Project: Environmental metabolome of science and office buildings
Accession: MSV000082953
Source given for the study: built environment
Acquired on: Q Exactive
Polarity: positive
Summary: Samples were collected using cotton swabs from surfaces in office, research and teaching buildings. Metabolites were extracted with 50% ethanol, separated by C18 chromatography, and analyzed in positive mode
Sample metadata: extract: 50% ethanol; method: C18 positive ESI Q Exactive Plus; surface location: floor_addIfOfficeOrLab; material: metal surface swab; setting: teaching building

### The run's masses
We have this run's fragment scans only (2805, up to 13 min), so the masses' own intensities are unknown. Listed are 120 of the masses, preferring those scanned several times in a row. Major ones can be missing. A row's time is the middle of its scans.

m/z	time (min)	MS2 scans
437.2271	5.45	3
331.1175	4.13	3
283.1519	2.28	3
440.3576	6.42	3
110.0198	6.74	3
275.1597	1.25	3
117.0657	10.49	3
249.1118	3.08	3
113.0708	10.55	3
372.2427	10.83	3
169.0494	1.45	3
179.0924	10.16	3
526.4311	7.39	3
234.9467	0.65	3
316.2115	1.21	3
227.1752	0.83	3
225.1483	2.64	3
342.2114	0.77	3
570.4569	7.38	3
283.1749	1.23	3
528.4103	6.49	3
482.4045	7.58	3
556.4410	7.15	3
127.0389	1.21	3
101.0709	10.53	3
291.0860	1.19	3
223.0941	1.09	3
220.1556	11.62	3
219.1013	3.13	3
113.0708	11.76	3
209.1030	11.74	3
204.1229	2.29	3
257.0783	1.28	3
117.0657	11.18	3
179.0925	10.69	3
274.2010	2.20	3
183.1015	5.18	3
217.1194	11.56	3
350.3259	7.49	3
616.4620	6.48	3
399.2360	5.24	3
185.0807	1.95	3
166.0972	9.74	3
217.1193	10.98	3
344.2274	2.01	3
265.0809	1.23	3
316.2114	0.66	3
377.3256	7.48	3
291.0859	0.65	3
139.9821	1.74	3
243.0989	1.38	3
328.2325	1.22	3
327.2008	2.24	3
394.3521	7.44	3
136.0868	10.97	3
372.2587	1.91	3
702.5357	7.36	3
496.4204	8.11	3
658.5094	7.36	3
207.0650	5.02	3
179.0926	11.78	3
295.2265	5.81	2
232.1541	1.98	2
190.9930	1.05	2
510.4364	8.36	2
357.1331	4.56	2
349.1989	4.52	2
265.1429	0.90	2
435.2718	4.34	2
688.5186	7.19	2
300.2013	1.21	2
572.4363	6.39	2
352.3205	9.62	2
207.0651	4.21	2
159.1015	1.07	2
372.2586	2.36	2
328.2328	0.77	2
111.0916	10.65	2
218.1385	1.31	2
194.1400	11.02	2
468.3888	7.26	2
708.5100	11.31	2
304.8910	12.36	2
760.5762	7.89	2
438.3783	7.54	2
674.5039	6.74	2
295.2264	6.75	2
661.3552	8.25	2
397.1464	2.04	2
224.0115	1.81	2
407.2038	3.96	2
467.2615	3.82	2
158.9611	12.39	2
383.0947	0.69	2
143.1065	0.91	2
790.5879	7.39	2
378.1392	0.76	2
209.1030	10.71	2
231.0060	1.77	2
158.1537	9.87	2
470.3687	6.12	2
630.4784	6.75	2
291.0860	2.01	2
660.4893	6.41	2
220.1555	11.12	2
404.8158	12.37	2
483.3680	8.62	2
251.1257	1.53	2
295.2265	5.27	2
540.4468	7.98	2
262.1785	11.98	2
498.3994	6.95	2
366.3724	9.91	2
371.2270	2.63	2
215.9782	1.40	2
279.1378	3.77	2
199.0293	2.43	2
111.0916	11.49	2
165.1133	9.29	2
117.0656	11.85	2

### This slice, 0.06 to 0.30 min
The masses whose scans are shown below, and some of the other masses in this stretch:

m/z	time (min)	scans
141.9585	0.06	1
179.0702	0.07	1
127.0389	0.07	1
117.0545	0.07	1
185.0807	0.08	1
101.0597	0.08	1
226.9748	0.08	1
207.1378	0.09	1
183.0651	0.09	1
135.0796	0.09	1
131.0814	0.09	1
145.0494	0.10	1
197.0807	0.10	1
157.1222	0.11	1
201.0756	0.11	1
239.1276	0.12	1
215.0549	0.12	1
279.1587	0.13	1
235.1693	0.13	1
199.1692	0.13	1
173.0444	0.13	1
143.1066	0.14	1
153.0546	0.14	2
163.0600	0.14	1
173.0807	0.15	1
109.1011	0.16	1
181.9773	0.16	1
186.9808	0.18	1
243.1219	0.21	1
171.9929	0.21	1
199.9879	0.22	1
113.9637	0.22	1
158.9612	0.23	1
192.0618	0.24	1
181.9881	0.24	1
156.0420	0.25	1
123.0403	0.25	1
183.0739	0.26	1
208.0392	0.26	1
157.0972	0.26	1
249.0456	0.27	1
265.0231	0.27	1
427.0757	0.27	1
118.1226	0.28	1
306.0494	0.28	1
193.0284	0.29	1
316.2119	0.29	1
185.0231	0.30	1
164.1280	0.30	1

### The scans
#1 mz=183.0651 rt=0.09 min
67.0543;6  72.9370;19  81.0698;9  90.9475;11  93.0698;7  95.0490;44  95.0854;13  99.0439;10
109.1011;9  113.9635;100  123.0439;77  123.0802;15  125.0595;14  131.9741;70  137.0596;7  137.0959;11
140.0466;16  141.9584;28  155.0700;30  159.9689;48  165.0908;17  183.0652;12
Likely formula C9H10O4 ([M+H]+, ion C9H11O4+). Some main peaks are unassigned, so the spectrum may be mixed.

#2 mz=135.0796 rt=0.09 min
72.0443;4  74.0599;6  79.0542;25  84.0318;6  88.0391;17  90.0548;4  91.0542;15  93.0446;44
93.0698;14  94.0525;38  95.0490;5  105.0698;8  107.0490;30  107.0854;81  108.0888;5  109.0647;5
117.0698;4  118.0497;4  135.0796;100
Neutral losses: CO to 107.0854, C2H4 to 107.0490, C2H2O to 93.0698. By mass alone: 109.0647 C7H9O+, 107.0854 C8H11+, 107.0490 C7H7O+, 105.0698 C8H9+, 95.0490 C6H7O+, 93.0698 C7H9+, 93.0446 C5H5N2+, 91.0542 C7H7+, 79.0542 C6H7+. No confident formula. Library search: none.

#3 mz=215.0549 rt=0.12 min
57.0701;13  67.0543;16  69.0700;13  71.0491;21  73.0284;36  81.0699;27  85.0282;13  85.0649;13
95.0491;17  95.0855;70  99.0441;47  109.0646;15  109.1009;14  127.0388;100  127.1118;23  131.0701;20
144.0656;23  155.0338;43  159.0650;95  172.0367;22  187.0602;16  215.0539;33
Likely formula C9H10O6 ([M+H]+, ion C9H11O6+).
Assigned peaks:
  67.0543 = C5H7+
  69.0700 = C5H9+
  71.0491 = C4H7O+
  73.0284 = C3H5O2+
  81.0699 = C6H9+
  85.0282 = C4H5O2+
  85.0649 = C5H9O+
  95.0491 = C6H7O+
  99.0441 = C5H7O2+
  109.0646 = C7H9O+
  127.0388 = C6H7O3+ loss of C3H4O3
  131.0701 = C6H11O3+ loss of C3O3
  155.0338 = C7H7O4+ loss of C2H4O2
  159.0650 = C7H11O4+ loss of C2O2
  172.0367 = C7H8O5+•
  187.0602 = C8H11O5+ loss of CO
  215.0539 = C9H11O6+ precursor

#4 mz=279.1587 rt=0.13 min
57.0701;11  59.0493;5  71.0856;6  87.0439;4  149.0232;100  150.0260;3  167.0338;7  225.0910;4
[M+H]+ of C16H22O4; best candidate, uncertain: MEHP, CCCCC(CC)COC(=O)c1ccccc1C(=O)O. Class: Benzene and substituted derivatives.
Assigned peaks:
  57.0701 = C4H9+
  59.0493 = C3H7O+
  71.0856 = C5H11+
  149.0232 = C8H5O3+
  167.0338 = C8H7O4+
Chance of each structure for C16H22O4 [M+H]+:
  MEHP, CCCCC(CC)COC(=O)c1ccccc1C(=O)O, p=64%
  Octyl hydrogen phthalate, CCCCCCCCOC(=O)c1ccccc1C(=O)O, p=4%
  none of these, p=32%

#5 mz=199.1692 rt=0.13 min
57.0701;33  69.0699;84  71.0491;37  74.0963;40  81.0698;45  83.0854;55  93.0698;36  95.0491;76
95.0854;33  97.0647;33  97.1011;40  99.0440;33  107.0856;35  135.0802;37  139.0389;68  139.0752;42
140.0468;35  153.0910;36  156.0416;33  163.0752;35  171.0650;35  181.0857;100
Likely formula C12H22O2 ([M+H]+, ion C12H23O2+).
Assigned peaks:
  57.0701 = C4H9+
  69.0699 = C5H9+
  71.0491 = C4H7O+
  81.0698 = C6H9+
  83.0854 = C6H11+
  93.0698 = C7H9+
  95.0491 = C6H7O+
  95.0854 = C7H11+
  97.0647 = C6H9O+
  97.1011 = C7H13+
  99.0440 = C5H7O2+
  107.0856 = C8H11+
Chance of each structure for C12H22O2 [M+H]+:
  5-Dodecanolide, CCCCCCCC1CCCC(=O)O1, p=14%
  3Z-Decenyl acetate, CCCCCCC=CCCOC(C)=O, p=4%
  none of these, p=82%

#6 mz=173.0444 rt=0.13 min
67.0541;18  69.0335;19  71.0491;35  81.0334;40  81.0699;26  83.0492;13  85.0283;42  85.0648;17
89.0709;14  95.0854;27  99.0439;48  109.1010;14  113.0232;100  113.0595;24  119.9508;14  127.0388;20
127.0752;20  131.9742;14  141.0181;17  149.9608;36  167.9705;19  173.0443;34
Best ion formula, uncertain: C7H9O5+.
Assigned peaks:
  67.0541 = C5H7+
  69.0335 = C4H5O+
  71.0491 = C4H7O+
  81.0334 = C5H5O+ loss of C2H4O4
  83.0492 = C5H7O+ loss of C2H2O4
  85.0283 = C4H5O2+ loss of C3H4O3
  85.0648 = C5H9O+ loss of C2O4
  99.0439 = C5H7O2+ loss of C2H2O3
  113.0232 = C5H5O3+ loss of C2H4O2
  127.0388 = C6H7O3+ loss of CH2O2
  141.0181 = C6H5O4+ loss of CH4O
  173.0443 = C7H9O5+ precursor

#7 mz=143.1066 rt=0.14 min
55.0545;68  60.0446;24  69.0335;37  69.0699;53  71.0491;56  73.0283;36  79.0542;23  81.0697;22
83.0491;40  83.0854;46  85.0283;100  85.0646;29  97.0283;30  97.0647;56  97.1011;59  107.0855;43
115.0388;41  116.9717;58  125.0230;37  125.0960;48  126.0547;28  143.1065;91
Likely formula C8H14O2 ([M+H]+, ion C8H15O2+).
Assigned peaks:
  55.0545 = C4H7+ loss of C4H8O2
  69.0335 = C4H5O+ loss of C4H10O
  69.0699 = C5H9+ loss of C3H6O2
  71.0491 = C4H7O+ loss of C4H8O
  73.0283 = C3H5O2+ loss of C5H10
  79.0542 = C6H7+
  81.0697 = C6H9+ loss of C2H6O2
  83.0491 = C5H7O+ loss of C3H8O
  83.0854 = C6H11+ loss of C2H4O2
  85.0283 = C4H5O2+ loss of C4H10
  85.0646 = C5H9O+ loss of C3H6O
  97.0647 = C6H9O+ loss of C2H6O
  97.1011 = C7H13+ loss of CH2O2
  107.0855 = C8H11+ loss of 2 H2O
  125.0960 = C8H13O+ loss of H2O
  143.1065 = C8H15O2+ precursor

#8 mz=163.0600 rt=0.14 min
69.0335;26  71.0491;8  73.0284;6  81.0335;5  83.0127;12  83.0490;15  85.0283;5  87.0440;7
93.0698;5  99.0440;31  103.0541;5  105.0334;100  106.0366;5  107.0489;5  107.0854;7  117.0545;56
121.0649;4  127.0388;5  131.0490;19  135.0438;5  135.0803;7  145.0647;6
Composition C6H11O5+; not identified further.
Assigned peaks:
  69.0335 = C4H5O+ loss of C2H6O4
  71.0491 = C4H7O+ loss of C2H4O4
  73.0284 = C3H5O2+ loss of C3H6O3
  81.0335 = C5H5O+
  83.0127 = C4H3O2+
  83.0490 = C5H7O+ loss of CH4O4
  85.0283 = C4H5O2+ loss of C2H6O3
  87.0440 = C4H7O2+ loss of C2H4O3
  99.0440 = C5H7O2+ loss of CH2O2 + H2O
  117.0545 = C5H9O3+ loss of CH2O2
  127.0388 = C6H7O3+ loss of 2 H2O

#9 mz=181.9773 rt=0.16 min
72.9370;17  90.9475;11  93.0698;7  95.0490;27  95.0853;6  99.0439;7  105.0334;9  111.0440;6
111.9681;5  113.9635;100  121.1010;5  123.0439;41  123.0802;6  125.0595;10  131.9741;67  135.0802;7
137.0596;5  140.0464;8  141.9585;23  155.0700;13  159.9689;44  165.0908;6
Probably not a sample metabolite as such: iron adduct ion, FeC5H6N2O2+.

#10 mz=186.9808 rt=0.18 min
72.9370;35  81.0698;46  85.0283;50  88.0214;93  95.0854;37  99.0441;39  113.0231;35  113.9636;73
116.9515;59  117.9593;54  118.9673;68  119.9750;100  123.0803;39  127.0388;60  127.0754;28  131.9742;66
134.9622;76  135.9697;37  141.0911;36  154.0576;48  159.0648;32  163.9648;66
Likely inorganic or metal-containing ion.

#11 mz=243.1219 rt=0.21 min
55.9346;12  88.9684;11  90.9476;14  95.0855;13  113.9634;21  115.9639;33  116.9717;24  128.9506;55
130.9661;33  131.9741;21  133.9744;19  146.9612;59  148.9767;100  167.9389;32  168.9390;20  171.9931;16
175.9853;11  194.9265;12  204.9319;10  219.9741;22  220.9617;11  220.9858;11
By mass alone: 95.0855 C7H11+. No confident formula. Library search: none.

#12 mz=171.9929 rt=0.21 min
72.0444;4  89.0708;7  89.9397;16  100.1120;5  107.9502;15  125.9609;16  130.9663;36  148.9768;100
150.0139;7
Likely inorganic or metal-containing ion.

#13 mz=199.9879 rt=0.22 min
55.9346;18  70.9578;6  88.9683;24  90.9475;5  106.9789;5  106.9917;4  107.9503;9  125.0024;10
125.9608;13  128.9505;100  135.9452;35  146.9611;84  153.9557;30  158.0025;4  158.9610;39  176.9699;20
Likely inorganic or metal-containing ion.

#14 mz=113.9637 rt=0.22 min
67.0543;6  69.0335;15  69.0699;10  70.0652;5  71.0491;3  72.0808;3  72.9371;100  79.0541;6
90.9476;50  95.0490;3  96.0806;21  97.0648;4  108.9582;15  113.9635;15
Probably not a sample metabolite as such: iron adduct ion, FeC2H4NO+. This scan alone may not settle the call.

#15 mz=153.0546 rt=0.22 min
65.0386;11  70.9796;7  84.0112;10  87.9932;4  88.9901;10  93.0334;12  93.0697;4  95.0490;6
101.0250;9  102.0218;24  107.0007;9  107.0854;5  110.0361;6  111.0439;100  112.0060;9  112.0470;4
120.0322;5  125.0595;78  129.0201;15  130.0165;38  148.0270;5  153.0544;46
Likely formula C8H8O3 ([M+H]+, ion C8H9O3+).
Assigned peaks:
  65.0386 = C5H5+ loss of C3H4O3
  93.0334 = C6H5O+ loss of C2H4O2
  95.0490 = C6H7O+ loss of C2H2O2
  111.0439 = C6H7O2+ loss of C2H2O
  125.0595 = C7H9O2+ loss of CO
  153.0544 = C8H9O3+ precursor

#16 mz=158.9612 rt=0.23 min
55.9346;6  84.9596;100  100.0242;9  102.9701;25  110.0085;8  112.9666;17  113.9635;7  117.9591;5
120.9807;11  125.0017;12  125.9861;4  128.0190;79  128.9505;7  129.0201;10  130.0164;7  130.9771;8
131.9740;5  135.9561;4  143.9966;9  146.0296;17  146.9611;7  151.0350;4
Likely inorganic or metal-containing ion.

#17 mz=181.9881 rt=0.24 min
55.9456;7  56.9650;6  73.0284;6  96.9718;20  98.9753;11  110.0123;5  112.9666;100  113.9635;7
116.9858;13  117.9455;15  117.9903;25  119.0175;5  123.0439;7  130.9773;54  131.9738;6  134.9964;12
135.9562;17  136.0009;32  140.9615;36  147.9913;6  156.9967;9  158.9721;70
Likely inorganic or metal-containing ion. This scan alone may not settle the call.

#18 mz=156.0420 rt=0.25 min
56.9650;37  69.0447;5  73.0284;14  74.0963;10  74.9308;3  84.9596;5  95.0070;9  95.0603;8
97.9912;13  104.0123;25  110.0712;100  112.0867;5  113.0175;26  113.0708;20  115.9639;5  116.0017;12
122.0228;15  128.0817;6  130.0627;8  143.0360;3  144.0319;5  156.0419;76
By mass alone: 73.0284 C3H5O2+. No confident formula. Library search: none.

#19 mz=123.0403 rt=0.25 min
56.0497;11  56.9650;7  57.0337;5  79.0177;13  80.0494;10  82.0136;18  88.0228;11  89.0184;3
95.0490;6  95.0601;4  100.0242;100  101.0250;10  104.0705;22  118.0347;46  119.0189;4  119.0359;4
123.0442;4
Probably not a sample metabolite as such: magnesium adduct ion, MgC4H7N2O+. This scan alone may not settle the call.

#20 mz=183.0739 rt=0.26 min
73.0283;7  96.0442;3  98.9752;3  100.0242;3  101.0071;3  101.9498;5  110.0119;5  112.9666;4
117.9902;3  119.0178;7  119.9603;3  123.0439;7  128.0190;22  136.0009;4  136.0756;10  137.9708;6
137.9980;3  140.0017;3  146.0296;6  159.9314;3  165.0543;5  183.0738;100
Best ion formula, uncertain: C6H12N2NaO3+. Another ion of the same compound would help confirm this.

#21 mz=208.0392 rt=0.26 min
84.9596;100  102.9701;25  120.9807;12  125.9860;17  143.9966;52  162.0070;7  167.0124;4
Probably not a sample metabolite as such: calcium adduct ion, CaC7H10N3O2+.

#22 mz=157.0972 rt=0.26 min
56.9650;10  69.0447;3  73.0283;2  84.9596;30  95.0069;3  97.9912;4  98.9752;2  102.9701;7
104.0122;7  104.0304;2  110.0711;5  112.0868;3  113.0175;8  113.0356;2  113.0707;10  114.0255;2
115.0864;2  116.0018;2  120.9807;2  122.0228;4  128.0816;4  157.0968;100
Best ion formula, uncertain: C7H13N2O2+. Another ion of the same compound would help confirm this.

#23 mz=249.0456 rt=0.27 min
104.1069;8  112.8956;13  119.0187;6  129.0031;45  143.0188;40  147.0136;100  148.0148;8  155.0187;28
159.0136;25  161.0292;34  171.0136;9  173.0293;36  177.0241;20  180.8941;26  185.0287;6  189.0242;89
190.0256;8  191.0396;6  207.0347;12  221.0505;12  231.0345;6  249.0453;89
Neutral losses: CO to 221.0505, C2H2O to 207.0347, C2H4O2 to 189.0242. No confident formula. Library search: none.

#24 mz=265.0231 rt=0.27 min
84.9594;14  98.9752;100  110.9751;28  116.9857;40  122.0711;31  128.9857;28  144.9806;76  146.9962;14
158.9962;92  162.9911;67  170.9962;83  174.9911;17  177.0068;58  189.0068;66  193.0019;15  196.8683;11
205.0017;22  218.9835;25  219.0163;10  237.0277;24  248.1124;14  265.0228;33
Probably not a sample metabolite as such: calcium adduct ion, CaC7H13O8+.

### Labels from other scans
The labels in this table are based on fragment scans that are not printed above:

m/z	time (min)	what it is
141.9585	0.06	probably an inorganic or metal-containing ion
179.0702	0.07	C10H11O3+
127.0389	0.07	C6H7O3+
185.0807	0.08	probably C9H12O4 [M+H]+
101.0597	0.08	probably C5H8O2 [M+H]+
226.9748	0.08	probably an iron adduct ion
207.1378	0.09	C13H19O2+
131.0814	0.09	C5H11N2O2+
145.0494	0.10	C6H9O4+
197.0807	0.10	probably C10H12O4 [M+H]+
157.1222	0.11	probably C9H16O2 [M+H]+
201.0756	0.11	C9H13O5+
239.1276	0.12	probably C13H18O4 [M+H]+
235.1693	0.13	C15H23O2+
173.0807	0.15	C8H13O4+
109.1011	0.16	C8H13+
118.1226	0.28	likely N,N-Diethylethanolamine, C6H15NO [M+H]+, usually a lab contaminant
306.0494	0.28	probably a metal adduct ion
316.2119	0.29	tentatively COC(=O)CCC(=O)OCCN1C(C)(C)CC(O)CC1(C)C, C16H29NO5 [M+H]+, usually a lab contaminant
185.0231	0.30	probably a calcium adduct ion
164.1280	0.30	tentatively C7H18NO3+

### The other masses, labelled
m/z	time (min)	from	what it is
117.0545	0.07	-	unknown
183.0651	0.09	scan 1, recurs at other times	probably C9H10O4 [M+H]+ (the spectrum may be mixed) (perhaps background, or a peak's tail)
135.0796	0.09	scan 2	unknown
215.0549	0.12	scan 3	probably C9H10O6 [M+H]+
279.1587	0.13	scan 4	tentatively MEHP, C16H22O4 [M+H]+, usually a lab contaminant
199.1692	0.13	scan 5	probably C12H22O2 [M+H]+
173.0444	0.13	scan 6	tentatively C7H9O5+
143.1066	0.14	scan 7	probably C8H14O2 [M+H]+
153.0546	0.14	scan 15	probably C8H8O3 [M+H]+
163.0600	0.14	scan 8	C6H11O5+
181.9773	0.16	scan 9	probably an iron adduct ion
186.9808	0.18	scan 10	probably an inorganic or metal-containing ion
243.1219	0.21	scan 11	unknown
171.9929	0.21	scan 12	probably an inorganic or metal-containing ion
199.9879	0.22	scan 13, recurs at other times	probably an inorganic or metal-containing ion (perhaps background, or a peak's tail)
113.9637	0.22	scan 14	probably an iron adduct ion
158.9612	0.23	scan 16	probably an inorganic or metal-containing ion
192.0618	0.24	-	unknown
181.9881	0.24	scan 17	probably an inorganic or metal-containing ion
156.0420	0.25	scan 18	unknown
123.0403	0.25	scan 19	probably a magnesium adduct ion
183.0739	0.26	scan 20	tentatively C6H12N2NaO3+
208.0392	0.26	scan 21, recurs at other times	probably a calcium adduct ion (perhaps background, or a peak's tail)
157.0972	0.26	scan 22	tentatively C7H13N2O2+
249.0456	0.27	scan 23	unknown
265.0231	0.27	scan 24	probably a calcium adduct ion
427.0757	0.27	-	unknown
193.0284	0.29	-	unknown